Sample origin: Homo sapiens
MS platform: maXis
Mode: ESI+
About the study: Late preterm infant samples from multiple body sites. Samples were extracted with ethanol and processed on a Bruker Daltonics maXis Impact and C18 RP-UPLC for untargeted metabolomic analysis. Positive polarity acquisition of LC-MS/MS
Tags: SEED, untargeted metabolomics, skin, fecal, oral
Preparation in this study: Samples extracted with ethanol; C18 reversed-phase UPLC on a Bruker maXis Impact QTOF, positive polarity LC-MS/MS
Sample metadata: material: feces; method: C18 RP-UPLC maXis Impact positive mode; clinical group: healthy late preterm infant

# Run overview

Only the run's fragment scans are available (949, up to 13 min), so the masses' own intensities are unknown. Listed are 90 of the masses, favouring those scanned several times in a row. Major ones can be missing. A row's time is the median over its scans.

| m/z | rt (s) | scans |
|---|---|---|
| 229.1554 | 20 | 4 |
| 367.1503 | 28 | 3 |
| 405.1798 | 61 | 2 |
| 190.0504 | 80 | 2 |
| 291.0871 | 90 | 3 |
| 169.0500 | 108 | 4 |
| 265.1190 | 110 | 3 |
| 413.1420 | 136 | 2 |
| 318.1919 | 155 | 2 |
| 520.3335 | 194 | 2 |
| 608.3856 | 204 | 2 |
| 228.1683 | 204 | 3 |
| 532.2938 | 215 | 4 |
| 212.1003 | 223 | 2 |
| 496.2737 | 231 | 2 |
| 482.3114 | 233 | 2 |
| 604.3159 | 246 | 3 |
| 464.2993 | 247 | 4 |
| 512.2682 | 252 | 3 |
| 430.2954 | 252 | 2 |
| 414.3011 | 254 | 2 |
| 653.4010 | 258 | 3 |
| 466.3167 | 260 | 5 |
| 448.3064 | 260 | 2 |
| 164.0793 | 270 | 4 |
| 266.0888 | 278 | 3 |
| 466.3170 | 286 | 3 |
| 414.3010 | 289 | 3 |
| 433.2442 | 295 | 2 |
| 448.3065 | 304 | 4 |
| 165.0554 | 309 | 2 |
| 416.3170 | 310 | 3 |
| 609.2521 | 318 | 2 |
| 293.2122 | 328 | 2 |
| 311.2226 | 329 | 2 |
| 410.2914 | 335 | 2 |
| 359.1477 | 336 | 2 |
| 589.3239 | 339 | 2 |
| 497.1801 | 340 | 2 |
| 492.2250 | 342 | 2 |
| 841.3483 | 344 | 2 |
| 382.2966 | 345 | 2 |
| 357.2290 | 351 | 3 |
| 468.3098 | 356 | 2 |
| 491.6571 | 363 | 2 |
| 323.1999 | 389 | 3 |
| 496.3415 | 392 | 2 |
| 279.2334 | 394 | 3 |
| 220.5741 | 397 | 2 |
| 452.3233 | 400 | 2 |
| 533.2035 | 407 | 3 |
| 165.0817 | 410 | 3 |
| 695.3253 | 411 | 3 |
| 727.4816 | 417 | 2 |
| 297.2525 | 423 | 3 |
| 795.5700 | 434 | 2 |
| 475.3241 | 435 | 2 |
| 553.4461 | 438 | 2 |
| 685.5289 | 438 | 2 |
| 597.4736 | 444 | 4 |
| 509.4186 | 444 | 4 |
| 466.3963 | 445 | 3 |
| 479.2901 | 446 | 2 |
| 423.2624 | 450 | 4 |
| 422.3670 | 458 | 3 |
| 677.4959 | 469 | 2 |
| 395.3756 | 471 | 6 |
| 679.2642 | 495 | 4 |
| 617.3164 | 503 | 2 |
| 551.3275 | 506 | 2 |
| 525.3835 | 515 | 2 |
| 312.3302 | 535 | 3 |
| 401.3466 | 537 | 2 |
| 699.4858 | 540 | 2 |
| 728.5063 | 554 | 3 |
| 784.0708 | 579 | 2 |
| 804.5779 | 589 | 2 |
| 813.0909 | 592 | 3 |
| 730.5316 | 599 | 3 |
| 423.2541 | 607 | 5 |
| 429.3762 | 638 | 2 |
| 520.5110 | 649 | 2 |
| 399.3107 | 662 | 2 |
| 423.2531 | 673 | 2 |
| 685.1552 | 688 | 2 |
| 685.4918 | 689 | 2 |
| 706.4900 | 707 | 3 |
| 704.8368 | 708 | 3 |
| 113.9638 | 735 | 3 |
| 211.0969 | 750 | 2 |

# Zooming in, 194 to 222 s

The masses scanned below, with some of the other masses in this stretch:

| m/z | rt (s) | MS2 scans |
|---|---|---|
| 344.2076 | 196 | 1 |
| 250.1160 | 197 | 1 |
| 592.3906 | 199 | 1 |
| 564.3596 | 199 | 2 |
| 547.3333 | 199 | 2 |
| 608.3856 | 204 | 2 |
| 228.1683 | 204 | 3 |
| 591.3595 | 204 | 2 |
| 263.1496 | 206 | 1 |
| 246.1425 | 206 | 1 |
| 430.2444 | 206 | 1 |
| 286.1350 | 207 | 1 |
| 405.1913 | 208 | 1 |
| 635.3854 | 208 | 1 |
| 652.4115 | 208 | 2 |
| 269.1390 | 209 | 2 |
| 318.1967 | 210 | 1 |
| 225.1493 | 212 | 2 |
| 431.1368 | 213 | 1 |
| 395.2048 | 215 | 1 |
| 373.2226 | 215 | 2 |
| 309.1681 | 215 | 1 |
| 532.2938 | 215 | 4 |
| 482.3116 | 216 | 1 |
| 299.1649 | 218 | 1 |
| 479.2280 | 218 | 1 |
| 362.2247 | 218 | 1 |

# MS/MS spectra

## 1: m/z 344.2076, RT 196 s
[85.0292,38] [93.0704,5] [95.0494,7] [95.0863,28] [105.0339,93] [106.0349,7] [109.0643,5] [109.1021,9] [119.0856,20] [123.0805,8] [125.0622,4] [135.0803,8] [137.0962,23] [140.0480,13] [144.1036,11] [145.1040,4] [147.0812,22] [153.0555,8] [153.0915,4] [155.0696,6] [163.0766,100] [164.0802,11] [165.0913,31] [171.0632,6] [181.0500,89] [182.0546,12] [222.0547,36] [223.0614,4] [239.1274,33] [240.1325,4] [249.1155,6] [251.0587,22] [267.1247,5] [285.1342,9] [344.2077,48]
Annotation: Best ion formula, uncertain: C17H30NO6+.
Peaks:
  85.0292 C4H5O2+
  93.0704 C7H9+
  95.0494 C6H7O+
  95.0863 C7H11+
  105.0339 C7H5O+
  109.0643 C7H9O+
  109.1021 C8H13+
  119.0856 C9H11+
  123.0805 C8H11O+
  135.0803 C9H11O+
  137.0962 C9H13O+
  140.0480 C7H8O3+•
  147.0812 C10H11O+
  153.0555 C8H9O3+
  153.0915 C9H13O2+
  155.0696 C8H11O3+
  163.0766 C10H11O2+
  165.0913 C10H13O2+
  181.0500 C9H9O4+
  239.1274 C13H19O4+
  267.1247 C14H19O5+
  285.1342 C14H21O6+ (loss of C3H9N)
  344.2077 C17H30NO6+ (precursor)

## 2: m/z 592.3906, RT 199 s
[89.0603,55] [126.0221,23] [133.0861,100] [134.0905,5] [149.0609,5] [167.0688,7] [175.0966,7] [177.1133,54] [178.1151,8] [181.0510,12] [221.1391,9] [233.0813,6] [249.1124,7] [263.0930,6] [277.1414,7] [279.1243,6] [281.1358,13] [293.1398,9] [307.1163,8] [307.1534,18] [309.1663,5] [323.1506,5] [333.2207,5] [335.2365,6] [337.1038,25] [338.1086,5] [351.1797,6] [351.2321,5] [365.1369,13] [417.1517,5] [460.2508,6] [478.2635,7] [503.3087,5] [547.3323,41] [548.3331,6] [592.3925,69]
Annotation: [M+NH4]+ of C26H54O13; a weak lead is OCCOCCOCCOCCOCCOCCCCOCCOCCOCCOCCOCCOCCO or something close to it. Likely class: Organooxygen compounds.
Peaks:
  89.0603 C4H9O2+
  133.0861 C6H13O3+
  149.0609 C9H9O2+
  175.0966 C8H15O4+
  177.1133 C8H17O4+
  181.0510 C9H9O4+
  221.1391 C10H21O5+
  233.0813 C13H13O4+
  249.1124 C14H17O4+
  263.0930 C14H15O5+
  279.1243 C15H19O5+
  293.1398 C16H21O5+
  307.1534 C17H23O5+
  323.1506 C17H23O6+
  503.3087 C22H47O12+ (loss of C4H11NO)
  547.3323 C24H51O13+ (loss of C2H7N)
  592.3925 C26H58NO13+ (precursor)

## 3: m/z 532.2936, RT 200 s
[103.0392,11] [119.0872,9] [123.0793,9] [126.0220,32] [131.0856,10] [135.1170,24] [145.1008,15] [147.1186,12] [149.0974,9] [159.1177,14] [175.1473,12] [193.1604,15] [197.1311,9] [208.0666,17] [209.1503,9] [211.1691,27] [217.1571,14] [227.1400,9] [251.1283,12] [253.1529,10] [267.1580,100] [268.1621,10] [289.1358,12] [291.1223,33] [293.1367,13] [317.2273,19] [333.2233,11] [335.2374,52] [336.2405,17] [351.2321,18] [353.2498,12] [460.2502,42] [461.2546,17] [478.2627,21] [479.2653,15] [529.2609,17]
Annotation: Ion C26H46NO8S+, likely [M+H]+ of C26H45NO8S; structure open. Likely class: Steroids and steroid derivatives.
Peaks:
  103.0392 C4H7O3+
  126.0220 C2H8NO3S+
  131.0856 C10H11+
  135.1170 C10H15+
  145.1008 C11H13+
  149.0974 C10H13O+
  159.1177 C12H15+
  193.1604 C13H21O+
  211.1691 C13H23O2+
  251.1283 C14H19O4+
  317.2273 C24H29+
  333.2233 C24H29O+
  335.2374 C24H31O+
  351.2321 C24H31O2+
  478.2627 C26H40NO5S+ (loss of 3 H2O)

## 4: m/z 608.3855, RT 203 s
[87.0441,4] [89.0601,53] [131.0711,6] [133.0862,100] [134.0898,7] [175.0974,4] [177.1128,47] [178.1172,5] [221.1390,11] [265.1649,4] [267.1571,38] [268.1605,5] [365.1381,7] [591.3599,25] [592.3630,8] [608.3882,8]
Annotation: C26H54O14, [M+NH4]+: HO-PEG13-OH or an isomer (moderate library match). OCCOCCOCCOCCOCCOCCOCCOCCOCCOCCOCCOCCOCCO.
Peaks:
  87.0441 C4H7O2+
  89.0601 C4H9O2+
  133.0862 C6H13O3+
  177.1128 C8H17O4+
  221.1390 C10H21O5+
  265.1649 C12H25O6+
  608.3882 C26H58NO14+ (precursor)

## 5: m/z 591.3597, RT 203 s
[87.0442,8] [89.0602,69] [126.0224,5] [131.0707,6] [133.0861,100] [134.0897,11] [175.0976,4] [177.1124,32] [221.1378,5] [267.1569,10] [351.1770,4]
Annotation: Elutes with scan 4, and the two masses fit one molecule, C26H54O14, as [M+NH4]+ there and [M+H]+ here. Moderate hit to HO-PEG13-OH, C(COCCOCCO)OCCOCCOCCOCCOCCOCCOCCOCCOCCOCCO; C26H54O14 as [M+H]+. The formula is firmer than the structure.
Peaks:
  87.0442 C4H7O2+
  89.0602 C4H9O2+
  131.0707 C6H11O3+
  133.0861 C6H13O3+
  175.0976 C8H15O4+
  177.1124 C8H17O4+
  221.1378 C10H21O5+

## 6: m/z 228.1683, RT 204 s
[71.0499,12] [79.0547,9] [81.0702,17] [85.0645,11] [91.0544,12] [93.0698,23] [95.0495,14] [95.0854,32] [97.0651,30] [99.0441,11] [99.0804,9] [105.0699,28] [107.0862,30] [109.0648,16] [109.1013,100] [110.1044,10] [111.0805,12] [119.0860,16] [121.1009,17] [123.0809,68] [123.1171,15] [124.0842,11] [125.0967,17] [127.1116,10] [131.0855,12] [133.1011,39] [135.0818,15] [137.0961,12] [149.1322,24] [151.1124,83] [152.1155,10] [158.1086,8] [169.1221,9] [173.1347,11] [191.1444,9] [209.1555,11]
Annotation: Ion C13H23O3+, likely [M+H]+ of C13H22O3; structure open. What was isolated is the M+1 isotope of that ion.

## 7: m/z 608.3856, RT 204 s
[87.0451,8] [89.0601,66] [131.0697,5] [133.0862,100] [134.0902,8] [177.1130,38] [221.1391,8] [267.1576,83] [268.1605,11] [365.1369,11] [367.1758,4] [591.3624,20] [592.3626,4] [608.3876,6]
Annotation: Likely HO-PEG13-OH, OCCOCCOCCOCCOCCOCCOCCOCCOCCOCCOCCOCCOCCO (C26H54O14, [M+NH4]+). Likely class: Organooxygen compounds.
Candidates for C26H54O14 [M+NH4]+, with the chance of each:
  HO-PEG13-OH, OCCOCCOCCOCCOCCOCCOCCOCCOCCOCCOCCOCCOCCO, p=0.72
  none of these, p=0.28
Peaks:
  87.0451 C4H7O2+
  89.0601 C4H9O2+ (*CCOCCO)
  131.0697 C6H11O3+
  133.0862 C6H13O3+ (*CCOCCOCCO)
  177.1130 C8H17O4+ (*CCOCCOCCOCCO)
  221.1391 C10H21O5+ (*CCOCCOCCOCCOCCO)
  591.3624 C26H55O14+ (loss of NH3)
  608.3876 C26H58NO14+ (precursor)

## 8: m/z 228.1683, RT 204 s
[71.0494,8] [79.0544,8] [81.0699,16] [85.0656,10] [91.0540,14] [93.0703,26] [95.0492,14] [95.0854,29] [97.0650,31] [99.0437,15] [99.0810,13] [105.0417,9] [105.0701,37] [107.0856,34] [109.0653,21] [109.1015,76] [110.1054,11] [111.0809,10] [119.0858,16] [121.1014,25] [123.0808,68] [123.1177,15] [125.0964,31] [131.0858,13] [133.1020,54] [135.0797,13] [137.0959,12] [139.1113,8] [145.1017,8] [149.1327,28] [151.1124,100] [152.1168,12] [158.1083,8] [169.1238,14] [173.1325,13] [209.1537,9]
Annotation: Ion C13H23O3+, likely [M+H]+ of C13H22O3; structure open. What was isolated is the M+1 isotope of that ion.

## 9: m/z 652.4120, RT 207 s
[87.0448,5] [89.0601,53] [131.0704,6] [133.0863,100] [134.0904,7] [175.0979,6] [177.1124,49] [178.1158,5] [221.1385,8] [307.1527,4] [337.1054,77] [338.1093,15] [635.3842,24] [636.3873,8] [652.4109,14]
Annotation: Tentatively HO-PEG14-OH, OCCOCCOCCOCCOCCOCCOCCOCCOCCOCCOCCOCCOCCOCCO (C28H58O15, [M+NH4]+). Likely class: Organooxygen compounds.
Candidates for C28H58O15 [M+NH4]+, with the chance of each:
  HO-PEG14-OH, OCCOCCOCCOCCOCCOCCOCCOCCOCCOCCOCCOCCOCCOCCO, p=0.60
  none of these, p=0.40
Peaks:
  87.0448 C4H7O2+
  89.0601 C4H9O2+
  131.0704 C6H11O3+
  133.0863 C6H13O3+
  175.0979 C8H15O4+
  177.1124 C8H17O4+
  221.1385 C10H21O5+
  635.3842 C28H59O15+ (loss of NH3)
  652.4109 C28H62NO15+ (precursor)

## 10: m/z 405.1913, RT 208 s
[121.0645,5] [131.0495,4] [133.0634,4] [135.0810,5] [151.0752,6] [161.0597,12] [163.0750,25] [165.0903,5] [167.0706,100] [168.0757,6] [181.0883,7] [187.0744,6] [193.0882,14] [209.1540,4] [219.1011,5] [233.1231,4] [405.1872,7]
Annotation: The ion is C22H29O7+.
Peaks:
  121.0645 C8H9O+
  131.0495 C9H7O+
  135.0810 C9H11O+
  151.0752 C9H11O2+
  161.0597 C10H9O2+
  163.0750 C10H11O2+
  165.0903 C10H13O2+
  167.0706 C9H11O3+
  209.1540 C13H21O2+
  219.1011 C13H15O3+
  405.1872 C22H29O7+ (precursor)

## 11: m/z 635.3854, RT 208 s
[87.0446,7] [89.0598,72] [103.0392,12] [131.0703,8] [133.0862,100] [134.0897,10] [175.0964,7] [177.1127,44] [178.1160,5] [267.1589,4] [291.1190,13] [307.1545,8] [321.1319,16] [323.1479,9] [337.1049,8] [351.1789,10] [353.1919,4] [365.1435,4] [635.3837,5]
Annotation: Appears at about the same time as scan 9, and the two masses fit one molecule, C28H58O15, as [M+NH4]+ there and [M+H]+ here. Likely HO-PEG14-OH, OCCOCCOCCOCCOCCOCCOCCOCCOCCOCCOCCOCCOCCOCCO (C28H58O15, [M+H]+).
Candidates for C28H58O15 [M+H]+, with the chance of each:
  HO-PEG14-OH, OCCOCCOCCOCCOCCOCCOCCOCCOCCOCCOCCOCCOCCOCCO, p=0.79
  none of these, p=0.21
Peaks:
  87.0446 C4H7O2+
  89.0598 C4H9O2+ (*CCOCCO)
  103.0392 C4H7O3+
  131.0703 C6H11O3+
  133.0862 C6H13O3+ (*CCOCCOCCO)
  175.0964 C8H15O4+
  177.1127 C8H17O4+ (*CCOCCOCCOCCO)
  267.1589 C15H23O4+
  307.1545 C17H23O5+
  323.1479 C17H23O6+
  635.3837 C28H59O15+ (precursor)

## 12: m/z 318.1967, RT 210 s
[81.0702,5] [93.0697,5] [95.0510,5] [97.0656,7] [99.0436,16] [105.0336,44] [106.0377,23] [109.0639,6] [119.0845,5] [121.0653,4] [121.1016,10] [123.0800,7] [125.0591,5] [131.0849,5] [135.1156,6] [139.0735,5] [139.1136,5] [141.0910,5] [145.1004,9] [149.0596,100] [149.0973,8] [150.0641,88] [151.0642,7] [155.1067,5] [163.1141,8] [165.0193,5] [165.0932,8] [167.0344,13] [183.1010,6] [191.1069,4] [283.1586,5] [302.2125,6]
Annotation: Low-mass fragments fit 121.1016 C9H13+, 97.0656 C6H9O+, 81.0702 C6H9+.

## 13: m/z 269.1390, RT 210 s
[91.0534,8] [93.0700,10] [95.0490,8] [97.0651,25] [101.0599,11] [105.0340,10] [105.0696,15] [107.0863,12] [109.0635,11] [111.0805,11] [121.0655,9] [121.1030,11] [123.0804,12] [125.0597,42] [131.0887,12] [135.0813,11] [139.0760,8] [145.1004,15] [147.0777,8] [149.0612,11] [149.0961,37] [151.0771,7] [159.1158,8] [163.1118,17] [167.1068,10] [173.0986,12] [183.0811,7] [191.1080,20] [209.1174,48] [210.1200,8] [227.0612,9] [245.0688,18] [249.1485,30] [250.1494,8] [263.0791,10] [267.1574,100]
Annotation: Best ion formula, uncertain: C14H21O5+.
Peaks:
  93.0700 C7H9+
  95.0490 C6H7O+
  97.0651 C6H9O+
  101.0599 C5H9O2+
  105.0340 C7H5O+
  105.0696 C8H9+
  107.0863 C8H11+
  111.0805 C7H11O+
  121.0655 C8H9O+
  123.0804 C8H11O+
  125.0597 C7H9O2+
  135.0813 C9H11O+
  139.0760 C8H11O2+
  149.0961 C10H13O+
  163.1118 C11H15O+
  167.1068 C10H15O2+
  183.0811 C13H11O+
  191.1080 C12H15O2+ (loss of C2H6O3)
  209.1174 C12H17O3+ (loss of C2H4O2)

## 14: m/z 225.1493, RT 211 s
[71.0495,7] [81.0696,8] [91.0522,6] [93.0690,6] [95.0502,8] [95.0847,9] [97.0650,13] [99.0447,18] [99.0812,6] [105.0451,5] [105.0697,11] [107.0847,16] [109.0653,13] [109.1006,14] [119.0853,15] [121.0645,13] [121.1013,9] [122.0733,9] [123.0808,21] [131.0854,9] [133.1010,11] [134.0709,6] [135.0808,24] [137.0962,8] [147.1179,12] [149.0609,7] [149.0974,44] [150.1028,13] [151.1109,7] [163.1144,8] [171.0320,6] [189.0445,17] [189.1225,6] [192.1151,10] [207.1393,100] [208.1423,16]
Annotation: The ion is C13H21O3+.
Peaks:
  71.0495 C4H7O+
  81.0696 C6H9+
  93.0690 C7H9+
  95.0502 C6H7O+
  95.0847 C7H11+
  97.0650 C6H9O+
  99.0447 C5H7O2+
  99.0812 C6H11O+
  105.0697 C8H9+
  109.0653 C7H9O+
  109.1006 C8H13+
  119.0853 C9H11+
  121.0645 C8H9O+
  121.1013 C9H13+
  123.0808 C8H11O+
  131.0854 C10H11+
  133.1010 C10H13+ (loss of C3H8O3)
  135.0808 C9H11O+ (loss of C4H10O2)
  137.0962 C9H13O+ (loss of C4H8O2)
  147.1179 C11H15+ (loss of C2H6O3)
  149.0974 C10H13O+ (loss of C3H8O2)
  207.1393 C13H19O2+ (loss of H2O)

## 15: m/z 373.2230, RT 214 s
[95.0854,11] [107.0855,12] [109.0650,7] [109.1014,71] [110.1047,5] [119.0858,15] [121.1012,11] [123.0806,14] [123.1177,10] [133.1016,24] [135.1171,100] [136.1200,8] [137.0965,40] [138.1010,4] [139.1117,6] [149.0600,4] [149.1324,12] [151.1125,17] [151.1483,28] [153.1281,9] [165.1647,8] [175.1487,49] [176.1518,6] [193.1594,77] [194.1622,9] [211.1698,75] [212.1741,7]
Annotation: Ion C19H33O7+, likely [M+H]+ of C19H32O7; structure open.
Candidates for C19H32O7 [M+H]+, with the chance of each:
  CC1=CC(=O)CC(C)(C)C1CCC(C)OC1OC(CO)C(O)C(O)C1O, p=0.12
  none of these, p=0.88
Peaks:
  95.0854 C7H11+
  107.0855 C8H11+
  109.0650 C7H9O+
  109.1014 C8H13+
  119.0858 C9H11+
  121.1012 C9H13+
  123.0806 C8H11O+
  123.1177 C9H15+
  133.1016 C10H13+
  135.1171 C10H15+
  137.0965 C9H13O+
  139.1117 C9H15O+
  149.0600 C9H9O2+
  149.1324 C11H17+
  151.1125 C10H15O+
  151.1483 C11H19+
  153.1281 C10H17O+
  165.1647 C12H21+
  175.1487 C13H19+
  193.1594 C13H21O+
  211.1698 C13H23O2+

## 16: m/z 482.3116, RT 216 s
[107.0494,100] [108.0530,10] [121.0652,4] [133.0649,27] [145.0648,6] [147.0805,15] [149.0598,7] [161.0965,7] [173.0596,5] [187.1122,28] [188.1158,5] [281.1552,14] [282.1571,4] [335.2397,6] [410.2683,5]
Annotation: The ion is C26H44NO7+. Likely class: Steroids and steroid derivatives. This scan alone may not settle the call.
Peaks:
  107.0494 C7H7O+
  121.0652 C8H9O+
  133.0649 C9H9O+
  145.0648 C10H9O+
  147.0805 C10H11O+
  149.0598 C9H9O2+
  161.0965 C11H13O+
  173.0596 C11H9O2+
  187.1122 C13H15O+
  335.2397 C24H31O+
  410.2683 C26H36NO3+

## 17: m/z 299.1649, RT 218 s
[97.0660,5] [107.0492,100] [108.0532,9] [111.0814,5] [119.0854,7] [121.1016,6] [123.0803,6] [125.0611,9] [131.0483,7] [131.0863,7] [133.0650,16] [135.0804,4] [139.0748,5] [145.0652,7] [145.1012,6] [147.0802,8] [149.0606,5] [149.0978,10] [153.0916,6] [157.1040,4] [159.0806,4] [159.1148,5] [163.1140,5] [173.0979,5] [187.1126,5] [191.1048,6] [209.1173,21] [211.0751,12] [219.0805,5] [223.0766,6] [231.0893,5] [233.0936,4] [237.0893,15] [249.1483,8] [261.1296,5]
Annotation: The ion is C19H23O3+.
Peaks:
  97.0660 C6H9O+
  107.0492 C7H7O+
  111.0814 C7H11O+
  119.0854 C9H11+
  121.1016 C9H13+
  123.0803 C8H11O+
  131.0863 C10H11+
  133.0650 C9H9O+
  135.0804 C9H11O+
  139.0748 C8H11O2+
  145.0652 C10H9O+
  145.1012 C11H13+
  147.0802 C10H11O+
  149.0606 C9H9O2+
  153.0916 C9H13O2+
  159.0806 C11H11O+
  187.1126 C13H15O+
  209.1173 C12H17O3+ (loss of C7H6)
  211.0751 C14H11O2+ (loss of C5H12O)
  219.0805 C16H11O+
  249.1483 C15H21O3+ (loss of C4H2)

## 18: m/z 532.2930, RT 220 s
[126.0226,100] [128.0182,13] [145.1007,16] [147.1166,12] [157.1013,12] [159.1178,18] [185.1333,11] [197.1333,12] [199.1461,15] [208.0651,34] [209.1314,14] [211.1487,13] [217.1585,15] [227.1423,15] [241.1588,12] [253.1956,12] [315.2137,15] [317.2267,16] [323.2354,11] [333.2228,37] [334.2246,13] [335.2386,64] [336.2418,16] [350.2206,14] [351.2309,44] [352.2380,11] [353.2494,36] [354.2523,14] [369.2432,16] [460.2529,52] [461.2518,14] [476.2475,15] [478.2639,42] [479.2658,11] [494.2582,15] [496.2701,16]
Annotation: Ion C26H46NO8S+, likely [M+H]+ of C26H45NO8S; structure open. Likely class: Steroids and steroid derivatives. This scan alone may not settle the call.
Candidates for C26H45NO8S [M+H]+, with the chance of each:
  CC(CCC(=O)NCCS(=O)(=O)O)C1CCC2C3C(O)CC4C(O)C(O)CCC4(C)C3CC(O)C12C, p=0.05
  CC(CCC(=O)NCCS(=O)(=O)O)C1CCC2C3C(O)C(O)C4CC(O)CCC4(C)C3CC(O)C12C (in silico), p=0.03
  CC(CCC(=O)NCCS(=O)(=O)O)C1CCC2(O)C3C(O)CC4CC(O)CC(O)C4(C)C3CCC12C, p=0.03
  none of these, p=0.89
Peaks:
  126.0226 C2H8NO3S+
  145.1007 C11H13+
  147.1166 C11H15+
  157.1013 C12H13+
  159.1178 C12H15+
  185.1333 C14H17+
  197.1333 C15H17+
  208.0651 C7H14NO4S+
  211.1487 C16H19+
  217.1585 C15H21O+
  227.1423 C16H19O+
  241.1588 C17H21O+
  253.1956 C19H25+
  317.2267 C24H29+
  333.2228 C24H29O+
  335.2386 C24H31O+
  350.2206 C16H32NO7+
  351.2309 C24H31O2+
  353.2494 C24H33O2+
  369.2432 C24H33O3+
  460.2529 C26H38NO4S+
  478.2639 C26H40NO5S+ (loss of 3 H2O)

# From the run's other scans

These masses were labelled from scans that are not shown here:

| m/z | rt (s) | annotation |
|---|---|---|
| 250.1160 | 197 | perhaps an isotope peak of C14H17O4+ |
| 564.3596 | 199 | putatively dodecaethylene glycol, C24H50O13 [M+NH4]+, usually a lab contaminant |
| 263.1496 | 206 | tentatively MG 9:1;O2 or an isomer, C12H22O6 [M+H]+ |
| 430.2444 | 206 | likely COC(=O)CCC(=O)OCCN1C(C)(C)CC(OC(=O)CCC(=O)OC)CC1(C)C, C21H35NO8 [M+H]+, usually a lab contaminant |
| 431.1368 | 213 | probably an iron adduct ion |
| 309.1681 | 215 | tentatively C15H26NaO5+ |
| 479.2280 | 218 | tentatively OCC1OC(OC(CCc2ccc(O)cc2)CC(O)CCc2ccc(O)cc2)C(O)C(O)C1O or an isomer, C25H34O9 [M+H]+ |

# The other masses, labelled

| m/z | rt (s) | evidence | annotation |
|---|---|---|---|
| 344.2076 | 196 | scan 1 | tentatively C17H30NO6+ |
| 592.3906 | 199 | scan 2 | tentatively OCCOCCOCCOCCOCCOCCCCOCCOCCOCCOCCOCCOCCO or an isomer, C26H54O13 [M+NH4]+, usually a lab contaminant |
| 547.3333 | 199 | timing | probably [M+H]+ of the molecule that gives 564.3596 (putatively dodecaethylene glycol), usually a lab contaminant |
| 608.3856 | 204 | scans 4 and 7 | likely HO-PEG13-OH, C26H54O14 [M+NH4]+, usually a lab contaminant |
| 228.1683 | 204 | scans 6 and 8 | perhaps an isotope peak of C13H23O3+ |
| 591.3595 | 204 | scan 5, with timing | probably [M+H]+ of the molecule that gives 608.3856 (likely HO-PEG13-OH), usually a lab contaminant |
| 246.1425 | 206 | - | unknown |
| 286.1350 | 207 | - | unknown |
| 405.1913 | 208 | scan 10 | C22H29O7+ |
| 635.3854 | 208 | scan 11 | likely HO-PEG14-OH, C28H58O15 [M+H]+, usually a lab contaminant |
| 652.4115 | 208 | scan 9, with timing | probably [M+NH4]+ of the molecule that gives 635.3854 (likely HO-PEG14-OH), usually a lab contaminant |
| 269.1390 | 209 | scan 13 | tentatively C14H21O5+ |
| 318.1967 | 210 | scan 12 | unknown |
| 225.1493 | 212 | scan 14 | C13H21O3+ |
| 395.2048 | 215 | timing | probably [M+Na]+ of the molecule that gives 373.2226 (C19H32O7) |
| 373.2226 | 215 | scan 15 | probably C19H32O7 [M+H]+ |
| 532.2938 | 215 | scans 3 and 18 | probably C26H45NO8S [M+H]+ |
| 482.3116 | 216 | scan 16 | probably C26H44NO7+ |
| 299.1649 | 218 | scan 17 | C19H23O3+ |
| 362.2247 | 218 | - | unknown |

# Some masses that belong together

- At 199 s, 2 masses probably come from one molecule, putatively dodecaethylene glycol (C24H50O13), usually a lab contaminant: 564.3596 [M+NH4]+ and 547.3333 [M+H]+.
- At 204 s, 2 masses probably come from one molecule, likely HO-PEG13-OH (C26H54O14), usually a lab contaminant: 608.3856 [M+NH4]+ and 591.3595 [M+H]+.
- At 208 s, 2 masses probably come from one molecule, likely HO-PEG14-OH (C28H58O15), usually a lab contaminant: 635.3854 [M+H]+ and 652.4115 [M+NH4]+.
- At 215 s, 2 masses probably come from one molecule, C19H32O7: 373.2226 [M+H]+ and 395.2048 [M+Na]+.